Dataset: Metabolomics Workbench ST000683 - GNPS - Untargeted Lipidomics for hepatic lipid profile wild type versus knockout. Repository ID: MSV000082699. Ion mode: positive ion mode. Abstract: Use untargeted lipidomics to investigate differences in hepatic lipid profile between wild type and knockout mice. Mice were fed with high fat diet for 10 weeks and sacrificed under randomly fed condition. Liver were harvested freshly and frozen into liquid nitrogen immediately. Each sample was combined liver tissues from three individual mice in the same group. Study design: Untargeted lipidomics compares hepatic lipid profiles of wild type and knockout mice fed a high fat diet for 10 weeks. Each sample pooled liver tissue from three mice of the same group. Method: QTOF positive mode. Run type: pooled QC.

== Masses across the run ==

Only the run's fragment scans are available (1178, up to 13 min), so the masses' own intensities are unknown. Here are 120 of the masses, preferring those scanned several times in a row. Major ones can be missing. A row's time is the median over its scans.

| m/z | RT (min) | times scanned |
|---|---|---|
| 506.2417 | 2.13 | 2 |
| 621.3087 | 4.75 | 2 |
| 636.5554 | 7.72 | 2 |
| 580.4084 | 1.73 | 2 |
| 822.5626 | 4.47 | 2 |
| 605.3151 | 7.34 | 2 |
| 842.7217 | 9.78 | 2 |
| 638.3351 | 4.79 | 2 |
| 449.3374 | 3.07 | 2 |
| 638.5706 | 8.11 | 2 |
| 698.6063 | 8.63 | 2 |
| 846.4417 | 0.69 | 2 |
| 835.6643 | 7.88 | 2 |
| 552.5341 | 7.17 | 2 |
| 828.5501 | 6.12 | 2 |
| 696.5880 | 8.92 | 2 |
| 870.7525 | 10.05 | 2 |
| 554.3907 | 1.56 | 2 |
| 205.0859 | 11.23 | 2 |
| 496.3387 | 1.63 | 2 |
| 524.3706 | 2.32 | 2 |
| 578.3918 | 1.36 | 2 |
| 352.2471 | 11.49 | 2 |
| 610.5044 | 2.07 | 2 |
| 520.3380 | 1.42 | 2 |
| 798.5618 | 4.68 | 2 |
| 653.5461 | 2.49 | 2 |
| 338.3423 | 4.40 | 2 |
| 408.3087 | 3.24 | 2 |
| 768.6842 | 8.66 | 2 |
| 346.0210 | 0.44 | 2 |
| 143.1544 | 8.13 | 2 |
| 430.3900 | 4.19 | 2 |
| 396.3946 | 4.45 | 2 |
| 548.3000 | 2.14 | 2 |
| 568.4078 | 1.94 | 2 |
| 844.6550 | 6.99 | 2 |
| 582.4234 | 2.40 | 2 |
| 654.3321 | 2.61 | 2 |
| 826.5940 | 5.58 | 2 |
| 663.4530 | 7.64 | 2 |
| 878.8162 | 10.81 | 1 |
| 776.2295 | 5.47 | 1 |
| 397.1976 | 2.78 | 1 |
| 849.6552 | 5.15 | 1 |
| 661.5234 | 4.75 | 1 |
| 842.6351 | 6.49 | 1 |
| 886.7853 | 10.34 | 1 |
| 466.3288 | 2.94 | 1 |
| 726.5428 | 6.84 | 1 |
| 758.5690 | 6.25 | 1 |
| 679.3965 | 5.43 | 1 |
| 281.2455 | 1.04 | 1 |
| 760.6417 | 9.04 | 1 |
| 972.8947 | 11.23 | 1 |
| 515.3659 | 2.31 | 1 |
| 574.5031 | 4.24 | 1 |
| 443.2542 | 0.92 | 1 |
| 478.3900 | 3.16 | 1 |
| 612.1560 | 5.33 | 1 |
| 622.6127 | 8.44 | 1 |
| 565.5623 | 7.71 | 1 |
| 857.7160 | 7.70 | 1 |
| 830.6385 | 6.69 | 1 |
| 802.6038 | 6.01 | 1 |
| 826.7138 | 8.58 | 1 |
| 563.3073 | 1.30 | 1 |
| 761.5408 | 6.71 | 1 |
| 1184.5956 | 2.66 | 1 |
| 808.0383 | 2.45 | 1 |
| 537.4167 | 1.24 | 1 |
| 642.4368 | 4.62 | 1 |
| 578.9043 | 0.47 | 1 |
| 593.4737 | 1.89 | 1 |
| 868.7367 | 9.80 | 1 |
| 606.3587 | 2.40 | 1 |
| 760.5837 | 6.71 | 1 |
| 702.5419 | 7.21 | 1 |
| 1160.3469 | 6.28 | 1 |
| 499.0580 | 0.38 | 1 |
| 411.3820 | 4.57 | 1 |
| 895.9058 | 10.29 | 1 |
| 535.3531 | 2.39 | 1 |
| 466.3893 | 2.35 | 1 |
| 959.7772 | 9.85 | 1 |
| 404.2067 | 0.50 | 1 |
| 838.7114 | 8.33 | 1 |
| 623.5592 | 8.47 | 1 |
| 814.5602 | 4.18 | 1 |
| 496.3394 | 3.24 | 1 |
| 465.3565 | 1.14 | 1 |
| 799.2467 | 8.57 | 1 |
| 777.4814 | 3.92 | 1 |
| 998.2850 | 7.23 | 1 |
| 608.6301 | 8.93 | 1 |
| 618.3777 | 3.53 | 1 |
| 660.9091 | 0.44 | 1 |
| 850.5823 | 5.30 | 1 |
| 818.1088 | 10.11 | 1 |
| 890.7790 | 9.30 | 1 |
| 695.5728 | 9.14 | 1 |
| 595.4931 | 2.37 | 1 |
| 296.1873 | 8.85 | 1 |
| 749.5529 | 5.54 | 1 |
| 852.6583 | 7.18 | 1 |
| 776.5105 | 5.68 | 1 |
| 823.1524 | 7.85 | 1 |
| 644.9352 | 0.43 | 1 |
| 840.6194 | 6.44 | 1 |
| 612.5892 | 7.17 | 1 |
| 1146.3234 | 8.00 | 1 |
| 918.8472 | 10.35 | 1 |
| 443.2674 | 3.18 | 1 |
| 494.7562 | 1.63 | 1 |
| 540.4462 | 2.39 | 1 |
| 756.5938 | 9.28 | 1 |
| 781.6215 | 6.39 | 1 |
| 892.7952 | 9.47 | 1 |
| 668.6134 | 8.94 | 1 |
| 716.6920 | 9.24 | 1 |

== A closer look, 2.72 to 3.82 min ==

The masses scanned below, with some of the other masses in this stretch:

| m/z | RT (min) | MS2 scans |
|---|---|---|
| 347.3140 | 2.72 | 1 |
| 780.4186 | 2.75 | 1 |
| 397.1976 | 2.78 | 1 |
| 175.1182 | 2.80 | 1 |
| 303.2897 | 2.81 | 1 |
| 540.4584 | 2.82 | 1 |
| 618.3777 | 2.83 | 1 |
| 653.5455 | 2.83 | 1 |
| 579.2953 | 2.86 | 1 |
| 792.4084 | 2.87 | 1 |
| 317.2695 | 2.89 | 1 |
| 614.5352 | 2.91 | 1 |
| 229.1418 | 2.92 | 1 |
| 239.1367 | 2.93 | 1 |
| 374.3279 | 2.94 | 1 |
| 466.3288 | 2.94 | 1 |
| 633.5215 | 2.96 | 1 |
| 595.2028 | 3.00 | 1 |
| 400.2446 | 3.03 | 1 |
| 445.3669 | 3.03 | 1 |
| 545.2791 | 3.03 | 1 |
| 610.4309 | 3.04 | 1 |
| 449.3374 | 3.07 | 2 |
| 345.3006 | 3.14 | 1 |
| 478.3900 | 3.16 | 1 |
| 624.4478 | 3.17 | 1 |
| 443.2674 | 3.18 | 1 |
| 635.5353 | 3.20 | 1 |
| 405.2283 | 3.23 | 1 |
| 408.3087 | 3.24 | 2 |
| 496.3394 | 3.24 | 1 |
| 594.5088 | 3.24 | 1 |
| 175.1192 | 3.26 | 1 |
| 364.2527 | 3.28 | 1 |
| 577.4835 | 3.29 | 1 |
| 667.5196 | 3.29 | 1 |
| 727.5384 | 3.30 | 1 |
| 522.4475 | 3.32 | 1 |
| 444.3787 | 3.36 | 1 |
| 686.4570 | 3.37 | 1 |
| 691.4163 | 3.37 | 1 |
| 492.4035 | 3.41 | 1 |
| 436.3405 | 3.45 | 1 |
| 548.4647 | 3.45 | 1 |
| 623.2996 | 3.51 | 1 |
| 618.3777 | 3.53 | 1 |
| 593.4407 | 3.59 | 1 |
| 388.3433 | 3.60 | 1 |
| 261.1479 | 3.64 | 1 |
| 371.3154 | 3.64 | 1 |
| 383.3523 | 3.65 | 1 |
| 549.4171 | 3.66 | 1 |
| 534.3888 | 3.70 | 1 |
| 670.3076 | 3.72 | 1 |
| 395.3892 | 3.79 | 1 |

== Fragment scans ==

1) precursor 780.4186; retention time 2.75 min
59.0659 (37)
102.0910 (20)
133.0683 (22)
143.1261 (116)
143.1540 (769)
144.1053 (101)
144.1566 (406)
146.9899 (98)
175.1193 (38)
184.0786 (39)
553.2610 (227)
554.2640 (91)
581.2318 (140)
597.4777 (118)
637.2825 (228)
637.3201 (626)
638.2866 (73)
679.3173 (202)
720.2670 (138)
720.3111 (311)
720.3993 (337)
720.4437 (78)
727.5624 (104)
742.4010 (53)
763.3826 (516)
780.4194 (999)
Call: Neutral losses: C2H4O2 to 720.3993. Low-mass fragments fit 143.1540 C8H19N2+.

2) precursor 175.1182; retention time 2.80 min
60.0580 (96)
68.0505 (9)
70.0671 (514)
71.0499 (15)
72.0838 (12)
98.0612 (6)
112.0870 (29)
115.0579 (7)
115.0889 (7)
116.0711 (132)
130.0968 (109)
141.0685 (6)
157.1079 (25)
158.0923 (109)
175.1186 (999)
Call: [M+H]+, C6H14N4O2, C(=N)(N)NCCCC(N)C(=O)O, Arginine [level 2]. (Carboxylic acids and derivatives).
Peak assignments:
  175.1186: precursor
  158.0923: C6H12N3O2+ loss of NH3
  157.1079: C6H13N4O+ loss of H2O
  130.0968: C5H12N3O+ loss of CH3NO
  116.0711: C5H10NO2+ loss of CH5N3
  112.0870: C5H10N3+ loss of CH5NO2
  71.0499: C4H7O+

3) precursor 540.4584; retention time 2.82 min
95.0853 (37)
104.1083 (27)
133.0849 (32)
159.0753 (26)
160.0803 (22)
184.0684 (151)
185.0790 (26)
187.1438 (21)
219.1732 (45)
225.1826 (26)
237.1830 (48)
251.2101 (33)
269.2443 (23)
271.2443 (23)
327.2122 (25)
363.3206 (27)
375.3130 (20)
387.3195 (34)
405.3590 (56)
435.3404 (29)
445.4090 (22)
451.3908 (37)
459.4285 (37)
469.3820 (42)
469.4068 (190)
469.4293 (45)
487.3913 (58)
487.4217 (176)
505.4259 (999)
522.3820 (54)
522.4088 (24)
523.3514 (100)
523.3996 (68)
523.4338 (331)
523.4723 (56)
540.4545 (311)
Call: Best ion formula, uncertain: C32H62NO5+. This spectrum alone may not be enough to confirm it. (p = 0.70).
Structure candidates for C32H61NO5 [M+H]+, most likely first:
  CC(C)CCCCCCCCCCCC(=O)OC(CCCCCCCCCC(C)C)CC(=O)NCC(=O)O, p=30%
  2-(8-pentadecanoyloxypentadecanoylamino)acetic acid, CCCCCCCCCCCCCCC(=O)OC(CCCCCCC)CCCCCCC(=O)NCC(=O)O, p=12%
  not listed, p=58%
Peak assignments:
  523.4338: C32H59O5+ loss of NH3
  505.4259: C32H57O4+ loss of H2O + NH3
  469.4068: C32H53O2+
  405.3590: C23H49O5+
  219.1732: C15H23O+

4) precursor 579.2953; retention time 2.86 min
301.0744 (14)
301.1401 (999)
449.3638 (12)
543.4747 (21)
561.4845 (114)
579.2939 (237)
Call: Ion formula C32H44NaO8+; adduct and structure open. (p = 0.96).
Peak assignments:
  579.2939: precursor
  301.1401: C16H22NaO4+

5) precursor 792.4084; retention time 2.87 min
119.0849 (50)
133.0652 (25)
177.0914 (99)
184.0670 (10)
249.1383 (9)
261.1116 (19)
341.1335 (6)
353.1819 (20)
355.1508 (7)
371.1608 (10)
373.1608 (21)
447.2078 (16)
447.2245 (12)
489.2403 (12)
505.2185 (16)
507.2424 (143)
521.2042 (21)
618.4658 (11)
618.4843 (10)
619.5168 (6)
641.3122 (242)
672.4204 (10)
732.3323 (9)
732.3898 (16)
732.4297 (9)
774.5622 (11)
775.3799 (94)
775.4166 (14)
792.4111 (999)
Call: Neutral losses: NH3 to 775.3799. Low-mass fragments fit 119.0849 C9H11+.

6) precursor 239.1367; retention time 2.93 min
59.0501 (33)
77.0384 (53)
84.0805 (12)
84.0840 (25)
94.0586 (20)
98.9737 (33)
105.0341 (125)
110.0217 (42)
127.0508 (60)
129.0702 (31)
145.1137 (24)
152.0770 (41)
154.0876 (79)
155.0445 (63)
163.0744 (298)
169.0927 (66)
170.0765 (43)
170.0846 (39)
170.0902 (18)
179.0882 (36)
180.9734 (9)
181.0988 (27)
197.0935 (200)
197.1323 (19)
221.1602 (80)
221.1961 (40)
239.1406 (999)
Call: Low-mass fragments fit 155.0445 C6H7N2O3+.

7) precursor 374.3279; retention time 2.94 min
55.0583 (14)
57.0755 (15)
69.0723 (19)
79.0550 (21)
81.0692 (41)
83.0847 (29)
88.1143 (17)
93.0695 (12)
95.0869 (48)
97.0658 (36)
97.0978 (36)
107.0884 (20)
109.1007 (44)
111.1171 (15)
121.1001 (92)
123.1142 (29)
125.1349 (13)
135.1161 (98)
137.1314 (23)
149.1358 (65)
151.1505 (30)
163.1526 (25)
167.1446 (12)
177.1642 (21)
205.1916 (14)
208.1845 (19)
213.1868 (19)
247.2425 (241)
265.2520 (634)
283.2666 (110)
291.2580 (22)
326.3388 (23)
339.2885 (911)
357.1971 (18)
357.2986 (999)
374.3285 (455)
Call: [M+NH4]+ of MG 18:1, C21H40O4. (p = 0.91).
Peak assignments:
  374.3285: precursor
  357.2986: C21H41O4+ loss of NH3
  339.2885: C21H39O3+ loss of H2O + NH3
  265.2520: C18H33O+
  247.2425: C18H31+
  135.1161: C10H15+
  109.1007: C8H13+
  81.0692: C6H9+

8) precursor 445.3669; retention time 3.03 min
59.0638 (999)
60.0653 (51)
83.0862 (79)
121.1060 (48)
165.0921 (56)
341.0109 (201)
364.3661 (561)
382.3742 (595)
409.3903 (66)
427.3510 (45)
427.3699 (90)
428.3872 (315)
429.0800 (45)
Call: Best ion formula, uncertain: C29H49O3+. This spectrum alone may not be enough to confirm it.

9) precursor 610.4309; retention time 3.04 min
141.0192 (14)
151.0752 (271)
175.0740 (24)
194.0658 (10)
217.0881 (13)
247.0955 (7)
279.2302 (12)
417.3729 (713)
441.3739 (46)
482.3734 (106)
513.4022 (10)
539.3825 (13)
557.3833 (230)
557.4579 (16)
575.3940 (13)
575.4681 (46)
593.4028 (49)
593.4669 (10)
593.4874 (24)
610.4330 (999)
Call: C34H60NO8+; most likely C34H56O8 as [M+NH4]+. No structure assigned. (p = 1.00). Class: Prenol lipids.
Structure candidates for C34H56O8 [M+NH4]+, most likely first:
  Cc1c(OC2OC(C(=O)O)C(O)C(O)C2O)cc2c(c1C)OC(C)(CCCC(C)CCCC(C)CCCC(C)C)CC2 (in silico), p=19%
  not listed, p=81%
Peak assignments:
  610.4330: precursor
  593.4028: C34H57O8+ loss of NH3
  557.3833: C34H53O6+ loss of 2 H2O + NH3
  482.3734: C32H50O3+•
  441.3739: C30H49O2+
  417.3729: C28H49O2+
  151.0752: C9H11O2+

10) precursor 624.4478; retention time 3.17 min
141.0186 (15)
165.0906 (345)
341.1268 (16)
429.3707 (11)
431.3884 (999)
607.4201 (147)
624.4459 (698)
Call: C35H62NO8+; most likely C35H58O8 as [M+NH4]+. No structure assigned. (p = 1.00). Class: Prenol lipids.
Structure candidates for C35H58O8 [M+NH4]+, most likely first:
  Cc1c(C)c2c(c(C)c1OC1OC(C(=O)O)C(O)C(O)C1O)CCC(C)(CCCC(C)CCCC(C)CCCC(C)C)O2 (in silico), p=23%
  not listed, p=77%
Peak assignments:
  624.4459: precursor
  607.4201: C35H59O8+ loss of NH3
  431.3884: C29H51O2+
  165.0906: C10H13O2+

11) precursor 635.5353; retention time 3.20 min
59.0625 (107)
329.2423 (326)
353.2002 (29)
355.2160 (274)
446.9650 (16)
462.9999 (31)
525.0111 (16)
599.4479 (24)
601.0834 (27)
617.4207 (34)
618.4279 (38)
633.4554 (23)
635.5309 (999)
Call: Best ion formula, uncertain: C38H71N2O5+. This ion alone may not settle the call.

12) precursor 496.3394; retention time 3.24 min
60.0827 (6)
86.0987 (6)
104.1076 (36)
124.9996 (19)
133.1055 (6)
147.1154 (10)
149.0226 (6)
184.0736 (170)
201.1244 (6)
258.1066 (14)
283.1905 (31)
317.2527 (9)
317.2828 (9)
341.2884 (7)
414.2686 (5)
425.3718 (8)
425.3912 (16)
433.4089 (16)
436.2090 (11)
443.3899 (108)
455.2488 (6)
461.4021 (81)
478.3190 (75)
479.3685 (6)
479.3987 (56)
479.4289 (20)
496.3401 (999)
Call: lysophosphatidylcholine; LPC 16:0; C24H50NO7P; [M+H]+. Branching and the place of the chain on the backbone are not determined.
Peak assignments:
  496.3401: precursor
  317.2828: C22H37O+
  184.0736: C5H15NO4P+
  124.9996: C2H6O4P+
  104.1076: C5H14NO+

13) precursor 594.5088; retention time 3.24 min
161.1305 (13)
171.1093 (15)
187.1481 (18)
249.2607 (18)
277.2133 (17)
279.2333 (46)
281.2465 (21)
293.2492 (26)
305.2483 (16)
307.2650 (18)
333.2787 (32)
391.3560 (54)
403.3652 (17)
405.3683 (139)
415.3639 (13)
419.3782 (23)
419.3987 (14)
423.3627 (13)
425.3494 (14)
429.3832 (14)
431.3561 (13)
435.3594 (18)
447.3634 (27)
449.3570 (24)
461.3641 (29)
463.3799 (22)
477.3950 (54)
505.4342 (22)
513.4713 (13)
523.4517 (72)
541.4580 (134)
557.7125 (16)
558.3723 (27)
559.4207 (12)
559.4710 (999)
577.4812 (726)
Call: C36H68NO5+; most likely C36H64O5 as [M+NH4]+. No structure assigned. (p = 0.86).
Peak assignments:
  577.4812: C36H65O5+ loss of NH3
  559.4710: C36H63O4+ loss of H2O + NH3
  523.4517: C36H59O2+
  477.3950: C30H53O4+
  391.3560: C26H47O2+
  279.2333: C18H31O2+

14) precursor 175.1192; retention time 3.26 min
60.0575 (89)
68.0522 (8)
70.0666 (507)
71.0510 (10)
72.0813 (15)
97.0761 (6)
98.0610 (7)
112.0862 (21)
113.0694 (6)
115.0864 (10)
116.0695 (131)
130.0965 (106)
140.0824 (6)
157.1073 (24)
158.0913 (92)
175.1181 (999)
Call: [M+H]+, C6H14N4O2, OC(=O)C(N)CCCNC(=N)N, Arginine [level 2] Isomers are not excluded. Belongs to Organic acids and derivatives / Carboxylic acids and derivatives.
Peak assignments:
  175.1181: precursor
  130.0965: C5H12N3O+ loss of CH3NO
  115.0864: C5H11N2O+ loss of CH4N2O
  112.0862: C5H10N3+ loss of CH5NO2
  98.0610: C5H8NO+ loss of CH7N3O
  97.0761: C5H9N2+ loss of CH6N2O2
  72.0813: C4H10N+

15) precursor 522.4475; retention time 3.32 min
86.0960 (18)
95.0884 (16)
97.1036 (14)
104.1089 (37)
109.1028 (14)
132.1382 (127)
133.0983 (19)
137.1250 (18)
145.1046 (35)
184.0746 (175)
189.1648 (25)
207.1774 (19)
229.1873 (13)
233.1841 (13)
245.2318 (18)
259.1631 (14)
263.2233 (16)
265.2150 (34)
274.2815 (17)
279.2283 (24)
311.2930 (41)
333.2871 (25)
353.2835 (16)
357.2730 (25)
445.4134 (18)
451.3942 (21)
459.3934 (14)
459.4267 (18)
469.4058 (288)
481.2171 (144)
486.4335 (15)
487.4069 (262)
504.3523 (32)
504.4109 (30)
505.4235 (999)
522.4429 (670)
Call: Neutral losses: NH3 to 505.4235. Low-mass fragments fit 132.1382 C7H18NO+. Candidate ion formulas, none certain: C27H60N3O6+, score 0.11.

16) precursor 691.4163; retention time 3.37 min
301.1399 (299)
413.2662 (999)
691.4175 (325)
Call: Ion formula C40H60NaO8+; adduct and structure open. (p = 0.94).
Peak assignments:
  691.4175: precursor
  301.1399: C16H22NaO4+

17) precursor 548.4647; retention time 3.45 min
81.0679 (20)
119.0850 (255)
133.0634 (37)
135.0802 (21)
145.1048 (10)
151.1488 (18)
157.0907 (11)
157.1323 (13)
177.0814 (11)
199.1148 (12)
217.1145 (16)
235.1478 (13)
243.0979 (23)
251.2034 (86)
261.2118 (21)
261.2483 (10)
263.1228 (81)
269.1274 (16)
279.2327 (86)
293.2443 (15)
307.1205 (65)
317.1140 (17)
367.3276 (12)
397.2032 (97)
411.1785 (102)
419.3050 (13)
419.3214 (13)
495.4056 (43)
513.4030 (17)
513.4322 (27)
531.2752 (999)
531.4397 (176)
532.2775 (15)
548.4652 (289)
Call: Neutral losses: NH3 to 531.4397. Low-mass fragments fit 119.0850 C9H11+.

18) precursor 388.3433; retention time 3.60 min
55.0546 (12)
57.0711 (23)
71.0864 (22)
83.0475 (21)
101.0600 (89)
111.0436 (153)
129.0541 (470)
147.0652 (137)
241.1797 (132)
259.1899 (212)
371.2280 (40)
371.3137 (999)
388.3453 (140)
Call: Likely Di(2-ethylhexyl) adipate, CCCCC(CC)COC(=O)CCCCC(=O)OCC(CC)CCCC (C22H42O4, [M+NH4]+). (p = 0.85). Class: Fatty Acyls.
Structure candidates for C22H42O4 [M+NH4]+, most likely first:
  Di(2-ethylhexyl) adipate, CCCCC(CC)COC(=O)CCCCC(=O)OCC(CC)CCCC, p=85%
  Dioctyl adipate, CCCCCCCCOC(=O)CCCCC(=O)OCCCCCCCC, p=7%
  not listed, p=8%
Peak assignments:
  388.3453: precursor
  371.3137: C22H43O4+ loss of NH3
  259.1899: C14H27O4+
  147.0652: C6H11O4+
  129.0541: C6H9O3+
  111.0436: C6H7O2+
  101.0600: C5H9O2+

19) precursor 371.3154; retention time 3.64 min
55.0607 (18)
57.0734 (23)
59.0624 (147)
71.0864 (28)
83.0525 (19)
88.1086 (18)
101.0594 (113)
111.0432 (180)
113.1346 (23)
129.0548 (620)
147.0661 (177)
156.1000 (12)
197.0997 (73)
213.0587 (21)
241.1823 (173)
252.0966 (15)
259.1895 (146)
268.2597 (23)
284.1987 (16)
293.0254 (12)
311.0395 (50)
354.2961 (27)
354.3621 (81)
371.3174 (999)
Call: Comes out with scan 18, and the two masses fit one molecule, C22H42O4, as [M+NH4]+ there and [M+H]+ here. That would make the ion C22H43O4+.
Peak assignments:
  371.3174: precursor
  259.1895: C14H27O4+
  147.0661: C6H11O4+
  129.0548: C6H9O3+
  111.0432: C6H7O2+
  101.0594: C5H9O2+
  71.0864: C5H11+

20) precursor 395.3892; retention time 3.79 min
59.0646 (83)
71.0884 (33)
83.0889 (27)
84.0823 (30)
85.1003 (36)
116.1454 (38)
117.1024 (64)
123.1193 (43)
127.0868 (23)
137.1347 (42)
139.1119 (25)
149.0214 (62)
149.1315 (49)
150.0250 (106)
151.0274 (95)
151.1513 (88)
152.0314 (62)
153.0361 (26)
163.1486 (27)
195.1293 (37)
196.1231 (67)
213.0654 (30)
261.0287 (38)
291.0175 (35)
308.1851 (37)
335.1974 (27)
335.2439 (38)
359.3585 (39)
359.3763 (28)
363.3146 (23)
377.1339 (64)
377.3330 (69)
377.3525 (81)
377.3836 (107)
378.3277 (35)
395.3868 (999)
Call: Low-mass fragments fit 163.1486 C12H19+, 139.1119 C9H15O+, 127.0868 C6H11N2O+, 117.1024 C5H13N2O+, 85.1003 C6H13+.

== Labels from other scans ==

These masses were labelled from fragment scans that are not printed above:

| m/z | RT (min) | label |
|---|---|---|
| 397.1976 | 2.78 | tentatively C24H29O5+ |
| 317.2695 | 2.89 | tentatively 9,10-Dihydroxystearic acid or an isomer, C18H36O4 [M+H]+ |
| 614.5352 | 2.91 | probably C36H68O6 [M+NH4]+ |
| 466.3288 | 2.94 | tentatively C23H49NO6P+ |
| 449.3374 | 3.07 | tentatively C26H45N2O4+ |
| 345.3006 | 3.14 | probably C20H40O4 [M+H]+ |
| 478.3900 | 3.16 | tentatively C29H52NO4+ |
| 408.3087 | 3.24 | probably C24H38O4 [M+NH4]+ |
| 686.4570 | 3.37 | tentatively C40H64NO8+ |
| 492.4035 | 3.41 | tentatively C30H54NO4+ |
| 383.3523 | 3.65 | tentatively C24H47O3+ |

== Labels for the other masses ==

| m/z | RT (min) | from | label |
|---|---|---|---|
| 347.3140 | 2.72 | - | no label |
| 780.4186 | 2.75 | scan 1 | no label |
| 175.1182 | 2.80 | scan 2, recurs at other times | putatively Arginine, C6H14N4O2 [M+H]+ (perhaps background, or a peak's tail) |
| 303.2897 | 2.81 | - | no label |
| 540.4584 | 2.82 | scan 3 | tentatively C32H62NO5+ |
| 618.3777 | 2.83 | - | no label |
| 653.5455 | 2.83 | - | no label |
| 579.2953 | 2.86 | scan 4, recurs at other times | C32H44NaO8+ (perhaps background, or a peak's tail) |
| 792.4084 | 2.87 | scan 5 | no label |
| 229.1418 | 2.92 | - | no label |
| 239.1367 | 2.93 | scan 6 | no label |
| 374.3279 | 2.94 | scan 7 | MG 18:1, C21H40O4 [M+NH4]+ |
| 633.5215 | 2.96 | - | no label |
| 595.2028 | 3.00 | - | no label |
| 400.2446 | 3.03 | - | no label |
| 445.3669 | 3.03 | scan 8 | tentatively C29H49O3+ |
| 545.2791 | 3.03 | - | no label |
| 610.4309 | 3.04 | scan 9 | probably C34H56O8 [M+NH4]+ |
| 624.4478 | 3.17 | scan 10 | probably C35H58O8 [M+NH4]+ |
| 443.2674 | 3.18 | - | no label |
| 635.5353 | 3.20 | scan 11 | tentatively C38H71N2O5+ |
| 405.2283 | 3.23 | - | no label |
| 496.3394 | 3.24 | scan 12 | LPC 16:0, C24H50NO7P [M+H]+ |
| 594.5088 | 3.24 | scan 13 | probably C36H64O5 [M+NH4]+ |
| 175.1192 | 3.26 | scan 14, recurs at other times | putatively Arginine, C6H14N4O2 [M+H]+ (perhaps background, or a peak's tail) |
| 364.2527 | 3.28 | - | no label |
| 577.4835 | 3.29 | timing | probably [M+H]+ of the molecule that gives 594.5088 (C36H64O5) |
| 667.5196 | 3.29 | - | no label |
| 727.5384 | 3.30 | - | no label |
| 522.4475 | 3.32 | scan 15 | no label |
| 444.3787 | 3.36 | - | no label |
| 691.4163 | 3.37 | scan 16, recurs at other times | C40H60NaO8+ (perhaps background, or a peak's tail) |
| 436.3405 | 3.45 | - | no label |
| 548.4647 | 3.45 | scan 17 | no label |
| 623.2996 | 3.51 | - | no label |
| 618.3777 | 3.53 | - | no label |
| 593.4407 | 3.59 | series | probably an ethoxylated polymer, one of a series with steps of C2H4O |
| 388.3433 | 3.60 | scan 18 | likely Di(2-ethylhexyl) adipate, C22H42O4 [M+NH4]+, usually a lab contaminant |
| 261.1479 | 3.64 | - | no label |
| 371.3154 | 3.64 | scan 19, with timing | probably [M+H]+ of the molecule that gives 388.3433 (likely Di(2-ethylhexyl) adipate), usually a lab contaminant |
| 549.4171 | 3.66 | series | probably an ethoxylated polymer, one of a series with steps of C2H4O |
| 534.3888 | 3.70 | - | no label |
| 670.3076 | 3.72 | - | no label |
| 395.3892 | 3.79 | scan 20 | no label |

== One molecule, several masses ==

- At 3.24 min, 2 masses probably come from one molecule, C36H64O5: 594.5088 [M+NH4]+ and 577.4835 [M+H]+.
- At 3.60 min, 2 masses probably come from one molecule, likely Di(2-ethylhexyl) adipate (C22H42O4), usually a lab contaminant: 388.3433 [M+NH4]+ and 371.3154 [M+H]+.